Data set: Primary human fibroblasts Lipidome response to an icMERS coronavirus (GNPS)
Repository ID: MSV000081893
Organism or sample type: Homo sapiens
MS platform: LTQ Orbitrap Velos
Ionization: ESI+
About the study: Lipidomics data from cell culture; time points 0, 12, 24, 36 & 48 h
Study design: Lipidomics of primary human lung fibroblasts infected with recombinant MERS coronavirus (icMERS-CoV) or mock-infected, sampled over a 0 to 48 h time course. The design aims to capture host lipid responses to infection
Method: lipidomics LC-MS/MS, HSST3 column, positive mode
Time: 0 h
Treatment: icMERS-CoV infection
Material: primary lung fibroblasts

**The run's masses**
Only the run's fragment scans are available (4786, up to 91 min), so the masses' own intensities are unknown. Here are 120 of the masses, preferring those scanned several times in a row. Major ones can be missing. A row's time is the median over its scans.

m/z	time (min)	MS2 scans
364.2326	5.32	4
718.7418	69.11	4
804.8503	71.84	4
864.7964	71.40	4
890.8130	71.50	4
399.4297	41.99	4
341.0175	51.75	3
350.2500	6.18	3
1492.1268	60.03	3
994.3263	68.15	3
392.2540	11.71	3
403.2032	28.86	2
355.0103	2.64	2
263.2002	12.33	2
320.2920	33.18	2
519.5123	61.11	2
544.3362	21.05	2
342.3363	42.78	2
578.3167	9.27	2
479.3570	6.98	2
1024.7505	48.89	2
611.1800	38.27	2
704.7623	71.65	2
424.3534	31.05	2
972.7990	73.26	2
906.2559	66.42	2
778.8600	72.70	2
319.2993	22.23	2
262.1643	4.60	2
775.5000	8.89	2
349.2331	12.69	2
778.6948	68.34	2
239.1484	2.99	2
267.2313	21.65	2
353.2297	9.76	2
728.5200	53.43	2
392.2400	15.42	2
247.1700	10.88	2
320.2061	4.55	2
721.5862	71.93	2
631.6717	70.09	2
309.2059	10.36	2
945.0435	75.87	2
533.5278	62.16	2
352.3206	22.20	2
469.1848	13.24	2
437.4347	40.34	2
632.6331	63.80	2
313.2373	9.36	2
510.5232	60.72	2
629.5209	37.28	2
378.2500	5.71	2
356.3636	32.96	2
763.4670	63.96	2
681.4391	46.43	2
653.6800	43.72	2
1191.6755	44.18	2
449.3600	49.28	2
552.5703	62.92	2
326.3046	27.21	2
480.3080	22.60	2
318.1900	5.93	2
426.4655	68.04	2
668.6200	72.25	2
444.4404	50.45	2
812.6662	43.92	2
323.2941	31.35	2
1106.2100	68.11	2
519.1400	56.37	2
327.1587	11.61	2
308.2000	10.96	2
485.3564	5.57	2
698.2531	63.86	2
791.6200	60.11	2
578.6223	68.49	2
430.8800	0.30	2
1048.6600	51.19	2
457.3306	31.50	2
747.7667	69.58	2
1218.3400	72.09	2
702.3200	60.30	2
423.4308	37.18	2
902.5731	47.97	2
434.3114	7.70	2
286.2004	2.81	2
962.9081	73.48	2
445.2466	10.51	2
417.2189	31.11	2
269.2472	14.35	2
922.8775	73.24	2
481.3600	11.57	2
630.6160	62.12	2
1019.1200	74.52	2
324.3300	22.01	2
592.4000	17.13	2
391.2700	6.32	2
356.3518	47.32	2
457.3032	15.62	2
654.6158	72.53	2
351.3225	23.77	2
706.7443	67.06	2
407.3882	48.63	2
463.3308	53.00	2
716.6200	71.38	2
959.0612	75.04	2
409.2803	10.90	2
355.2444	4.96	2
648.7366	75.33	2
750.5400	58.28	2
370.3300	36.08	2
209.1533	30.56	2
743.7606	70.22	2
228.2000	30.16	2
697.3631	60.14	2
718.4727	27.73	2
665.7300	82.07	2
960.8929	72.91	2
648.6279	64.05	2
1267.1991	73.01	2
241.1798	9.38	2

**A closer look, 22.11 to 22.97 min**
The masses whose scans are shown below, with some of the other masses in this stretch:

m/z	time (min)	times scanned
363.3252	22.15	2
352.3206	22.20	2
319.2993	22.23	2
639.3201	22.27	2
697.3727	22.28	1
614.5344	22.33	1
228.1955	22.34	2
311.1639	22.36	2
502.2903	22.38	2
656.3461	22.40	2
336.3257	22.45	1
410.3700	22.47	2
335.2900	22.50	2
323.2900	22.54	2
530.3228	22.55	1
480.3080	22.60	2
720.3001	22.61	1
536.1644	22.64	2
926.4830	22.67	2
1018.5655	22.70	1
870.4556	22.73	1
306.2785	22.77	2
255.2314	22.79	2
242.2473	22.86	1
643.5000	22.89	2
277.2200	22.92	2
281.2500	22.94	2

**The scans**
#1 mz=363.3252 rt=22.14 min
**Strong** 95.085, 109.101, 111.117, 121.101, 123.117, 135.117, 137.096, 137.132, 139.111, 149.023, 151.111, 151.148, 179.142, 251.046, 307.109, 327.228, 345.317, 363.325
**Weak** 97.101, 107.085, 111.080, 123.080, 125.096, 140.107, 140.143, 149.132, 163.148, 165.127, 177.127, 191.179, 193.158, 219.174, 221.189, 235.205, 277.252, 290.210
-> Ion formula probably C24H43O2+.
Fragment ions: 363.325 = C24H43O2+ (precursor); 345.317 = C24H41O+ (H2O lost); 277.252 = C19H33O+ (C5H10O lost); 235.205 = C16H27O+; 221.189 = C15H25O+; 219.174 = C15H23O+; 193.158 = C13H21O+; 191.179 = C14H23+; 179.142 = C12H19O+; 177.127 = C12H17O+; 165.127 = C11H17O+; 163.148 = C12H19+; 151.148 = C11H19+; 151.111 = C10H15O+; 149.132 = C11H17+; 139.111 = C9H15O+; 137.132 = C10H17+; 137.096 = C9H13O+; 135.117 = C10H15+; 125.096 = C8H13O+; 123.117 = C9H15+; 123.080 = C8H11O+; 121.101 = C9H13+; 111.117 = C8H15+; 111.080 = C7H11O+; 109.101 = C8H13+; 107.085 = C8H11+; 97.101 = C7H13+; 95.085 = C7H11+

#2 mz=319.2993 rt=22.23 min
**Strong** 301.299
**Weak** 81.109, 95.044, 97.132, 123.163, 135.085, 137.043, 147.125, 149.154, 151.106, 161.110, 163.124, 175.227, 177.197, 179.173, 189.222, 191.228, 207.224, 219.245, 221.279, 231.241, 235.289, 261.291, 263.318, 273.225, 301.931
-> The ion is C22H39O+. This scan alone may not settle the call. Some main peaks are unassigned, so the spectrum may be mixed.

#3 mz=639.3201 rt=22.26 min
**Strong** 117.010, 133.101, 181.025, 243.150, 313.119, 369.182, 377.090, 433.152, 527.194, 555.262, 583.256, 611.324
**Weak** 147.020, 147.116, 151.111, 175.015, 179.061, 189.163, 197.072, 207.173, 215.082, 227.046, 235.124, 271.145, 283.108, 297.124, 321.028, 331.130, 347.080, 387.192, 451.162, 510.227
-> Mass differences fit CO to 611.324, C4H8 to 583.256. By mass alone: 133.101 C10H13+. Formula candidates: C42H43N2O4+, score 0.18. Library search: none.

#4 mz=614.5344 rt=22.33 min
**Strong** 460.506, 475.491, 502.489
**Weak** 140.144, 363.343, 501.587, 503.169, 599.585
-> Ion formula probably C36H72NO6+. This scan alone may not settle the call. Some main peaks are unassigned, so the spectrum may be mixed.

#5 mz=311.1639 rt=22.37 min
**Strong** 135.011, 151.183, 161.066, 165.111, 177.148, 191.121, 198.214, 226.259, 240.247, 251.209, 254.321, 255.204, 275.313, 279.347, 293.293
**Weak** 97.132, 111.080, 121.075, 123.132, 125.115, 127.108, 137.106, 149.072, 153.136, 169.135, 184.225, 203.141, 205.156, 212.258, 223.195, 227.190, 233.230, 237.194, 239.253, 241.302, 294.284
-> The ion is C20H23O3+. This scan alone may not settle the call. Some main peaks are unassigned, so the spectrum may be mixed.

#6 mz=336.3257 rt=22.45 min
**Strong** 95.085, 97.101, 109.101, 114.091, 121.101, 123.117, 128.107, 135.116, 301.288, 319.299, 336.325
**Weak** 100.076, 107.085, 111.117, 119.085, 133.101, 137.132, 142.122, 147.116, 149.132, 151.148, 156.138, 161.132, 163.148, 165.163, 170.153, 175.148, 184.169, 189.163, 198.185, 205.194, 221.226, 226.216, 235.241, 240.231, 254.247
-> The ion is C22H42NO+.
Fragment ions: 336.325 = C22H42NO+ (precursor); 319.299 = C22H39O+ (NH3 lost); 301.288 = C22H37+ (H2O + NH3 lost); 254.247 = C16H32NO+ (C6H10 lost); 240.231 = C15H30NO+ (C7H12 lost); 235.241 = C17H31+; 226.216 = C14H28NO+; 221.226 = C16H29+; 205.194 = C15H25+; 198.185 = C12H24NO+; 184.169 = C11H22NO+; 175.148 = C13H19+; 170.153 = C10H20NO+; 165.163 = C12H21+; 163.148 = C12H19+; 161.132 = C12H17+; 156.138 = C9H18NO+; 151.148 = C11H19+; 149.132 = C11H17+; 147.116 = C11H15+; 142.122 = C8H16NO+; 137.132 = C10H17+; 135.116 = C10H15+; 133.101 = C10H13+; 128.107 = C7H14NO+; 123.117 = C9H15+; 121.101 = C9H13+; 119.085 = C9H11+; 114.091 = C6H12NO+; 111.117 = C8H15+; 109.101 = C8H13+; 107.085 = C8H11+; 100.076 = C5H10NO+; 97.101 = C7H13+; 95.085 = C7H11+

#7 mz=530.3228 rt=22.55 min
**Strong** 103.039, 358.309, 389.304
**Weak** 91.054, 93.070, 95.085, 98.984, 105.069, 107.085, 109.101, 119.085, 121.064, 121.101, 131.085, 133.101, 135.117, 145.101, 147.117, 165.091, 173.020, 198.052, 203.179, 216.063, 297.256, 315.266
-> Fragments are those of a lysophosphatidylethanolamine. Mass fits LPE 22:4, C27H48NO7P, as [M+H]+.
Fragment ions: 389.304 = C25H41O3+; 358.309 = C24H40NO+; 173.020 = C3H10O6P+; 121.101 = C9H13+; 103.039 = C4H7O3+; 95.085 = C7H11+

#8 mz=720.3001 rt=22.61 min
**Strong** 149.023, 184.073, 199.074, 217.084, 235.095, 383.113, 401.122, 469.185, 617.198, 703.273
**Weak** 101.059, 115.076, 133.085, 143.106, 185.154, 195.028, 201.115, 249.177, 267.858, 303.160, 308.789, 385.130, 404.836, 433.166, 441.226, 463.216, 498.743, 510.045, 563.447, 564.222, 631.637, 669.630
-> Mass differences fit NH3 to 703.273. Formula candidates: C39H46NO12+, score 0.35. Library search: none.

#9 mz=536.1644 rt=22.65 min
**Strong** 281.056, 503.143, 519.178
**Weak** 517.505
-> Likely siloxane background ion. This scan alone may not settle the call.

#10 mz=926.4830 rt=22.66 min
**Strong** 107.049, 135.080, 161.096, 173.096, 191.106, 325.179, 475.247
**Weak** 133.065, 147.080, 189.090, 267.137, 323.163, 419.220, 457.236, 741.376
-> Tentatively CC(C)(c1ccc(OCC(O)COc2ccc(C(C)(C)c3ccc(OCC4CO4)cc3)cc2)cc1)c1ccc(OCC(O)COc2ccc(C(C)(C)c3ccc(OCC4CO4)cc3)cc2)cc1 or a related isomer (C57H64O10, [M+NH4]+). Likely class: Benzene and substituted derivatives.
Ranked candidates for C57H64O10 [M+NH4]+: CC(C)(c1ccc(OCC(O)COc2ccc(C(C)(C)c3ccc(OCC4CO4)cc3)cc2)cc1)c1ccc(OCC(O)COc2ccc(C(C)(C)c3ccc(OCC4CO4)cc3)cc2)cc1: 0.38; none of these: 0.62
Fragment ions: 475.247 = C30H35O5+; 457.236 = C30H33O4+; 419.220 = C27H31O4+; 325.179 = C21H25O3+; 323.163 = C21H23O3+; 267.137 = C18H19O2+; 191.106 = C12H15O2+; 173.096 = C12H13O+; 161.096 = C11H13O+; 147.080 = C10H11O+; 135.080 = C9H11O+; 133.065 = C9H9O+; 107.049 = C7H7O+

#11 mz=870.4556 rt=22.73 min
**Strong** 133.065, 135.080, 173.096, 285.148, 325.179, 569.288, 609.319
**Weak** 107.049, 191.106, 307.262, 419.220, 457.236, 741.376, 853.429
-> Likely formula C54H60O9 ([M+NH4]+, ion C54H64NO9+). Likely class: Benzene and substituted derivatives.
Ranked candidates for C54H60O9 [M+NH4]+: CC1(C)c2ccc(cc2)OCC(O)COc2ccc(cc2)C(C)(C)c2ccc(cc2)OCC(O)COc2ccc(cc2)C(C)(C)c2ccc(cc2)OCC(O)COc2ccc1cc2: 0.16; CC(C)(c1ccc(O)cc1)c1ccc(OCC(O)COc2ccc(C(C)(C)c3ccc(OCC(O)COc4ccc(C(C)(C)c5ccc(OCC6CO6)cc5)cc4)cc3)cc2)cc1 (in silico): 0.06; C=C(C)c1ccccc1OCC(O)COc1ccc(C(C)(C)c2ccc(OCC(O)COc3ccc(C(C)(C)c4ccc(OCC(O)COc5ccccc5)cc4)cc3)cc2)cc1 (in silico): 0.03; none of these: 0.75
Fragment ions: 853.429 = C54H61O9+ (NH3 lost); 609.319 = C39H45O6+; 569.288 = C36H41O6+; 457.236 = C30H33O4+; 419.220 = C27H31O4+; 325.179 = C21H25O3+; 307.262 = C20H35O2+; 285.148 = C18H21O3+; 191.106 = C12H15O2+; 173.096 = C12H13O+; 135.080 = C9H11O+; 133.065 = C9H9O+; 107.049 = C7H7O+

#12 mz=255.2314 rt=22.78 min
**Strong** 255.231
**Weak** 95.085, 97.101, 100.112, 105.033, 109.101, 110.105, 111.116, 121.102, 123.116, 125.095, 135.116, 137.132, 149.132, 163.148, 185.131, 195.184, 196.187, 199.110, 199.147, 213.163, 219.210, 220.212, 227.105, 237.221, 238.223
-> The ion is C16H31O2+.

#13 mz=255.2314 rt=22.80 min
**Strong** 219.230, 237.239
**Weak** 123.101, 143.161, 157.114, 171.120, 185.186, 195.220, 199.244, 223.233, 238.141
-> The ion is C16H31O2+. This scan alone may not settle the call. Some main peaks are unassigned, so the spectrum may be mixed.

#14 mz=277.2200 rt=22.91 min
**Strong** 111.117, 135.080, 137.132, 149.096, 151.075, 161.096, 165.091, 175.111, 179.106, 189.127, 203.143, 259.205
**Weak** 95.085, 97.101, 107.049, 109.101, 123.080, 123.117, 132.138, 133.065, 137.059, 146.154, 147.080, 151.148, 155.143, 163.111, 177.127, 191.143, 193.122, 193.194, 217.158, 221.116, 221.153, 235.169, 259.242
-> No confident formula. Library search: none.

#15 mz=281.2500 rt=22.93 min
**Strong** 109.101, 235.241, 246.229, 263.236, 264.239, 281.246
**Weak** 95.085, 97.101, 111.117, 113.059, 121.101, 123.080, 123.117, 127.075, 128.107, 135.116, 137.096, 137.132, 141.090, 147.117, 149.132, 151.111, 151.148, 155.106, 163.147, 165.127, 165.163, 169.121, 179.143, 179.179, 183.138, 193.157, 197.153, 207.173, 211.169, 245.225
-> The ion is C18H33O2+.
Fragment ions: 281.246 = C18H33O2+ (precursor); 263.236 = C18H31O+ (H2O lost); 245.225 = C18H29+ (2 H2O lost); 235.241 = C17H31+ (CH2O2 lost); 211.169 = C13H23O2+ (C5H10 lost); 207.173 = C14H23O+ (C4H10O lost); 197.153 = C12H21O2+ (C6H12 lost); 193.157 = C13H21O+ (C5H12O lost); 183.138 = C11H19O2+ (C7H14 lost); 179.179 = C13H23+; 179.143 = C12H19O+; 169.121 = C10H17O2+; 165.163 = C12H21+; 165.127 = C11H17O+; 163.147 = C12H19+; 155.106 = C9H15O2+; 151.148 = C11H19+; 151.111 = C10H15O+; 149.132 = C11H17+; 147.117 = C11H15+; 141.090 = C8H13O2+; 137.132 = C10H17+; 137.096 = C9H13O+; 135.116 = C10H15+; 127.075 = C7H11O2+; 123.117 = C9H15+; 123.080 = C8H11O+; 121.101 = C9H13+; 113.059 = C6H9O2+; 111.117 = C8H15+; 109.101 = C8H13+; 97.101 = C7H13+; 95.085 = C7H11+

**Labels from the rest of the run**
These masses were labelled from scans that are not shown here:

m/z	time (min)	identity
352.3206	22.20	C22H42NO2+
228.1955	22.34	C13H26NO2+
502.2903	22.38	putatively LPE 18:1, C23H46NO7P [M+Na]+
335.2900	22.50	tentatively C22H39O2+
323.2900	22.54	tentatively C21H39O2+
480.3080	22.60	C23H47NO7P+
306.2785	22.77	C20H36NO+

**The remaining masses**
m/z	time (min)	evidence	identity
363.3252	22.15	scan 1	tentatively C24H43O2+
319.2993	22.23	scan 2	probably C22H39O+ (the spectrum may be mixed)
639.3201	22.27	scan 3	not assigned
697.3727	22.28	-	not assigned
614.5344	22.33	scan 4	tentatively C36H72NO6+ (the spectrum may be mixed)
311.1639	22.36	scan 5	probably C20H23O3+ (the spectrum may be mixed)
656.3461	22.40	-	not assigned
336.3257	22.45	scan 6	C22H42NO+
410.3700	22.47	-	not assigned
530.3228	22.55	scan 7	LPE 22:4, C27H48NO7P [M+H]+
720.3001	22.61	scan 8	not assigned
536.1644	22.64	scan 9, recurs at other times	probably a siloxane background ion (perhaps background, or a peak's tail)
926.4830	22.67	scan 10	tentatively CC(C)(c1ccc(OCC(O)COc2ccc(C(C)(C)c3ccc(OCC4CO4)cc3)cc2)cc1)c1ccc(OCC(O)COc2ccc(C(C)(C)c3ccc(OCC4CO4)cc3)cc2)cc1 or an isomer, C57H64O10 [M+NH4]+, usually a lab contaminant
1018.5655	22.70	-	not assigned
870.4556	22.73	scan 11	probably C54H60O9 [M+NH4]+
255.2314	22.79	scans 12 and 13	probably C16H31O2+
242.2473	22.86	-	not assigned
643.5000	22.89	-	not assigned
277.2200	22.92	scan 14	not assigned
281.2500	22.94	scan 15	C18H33O2+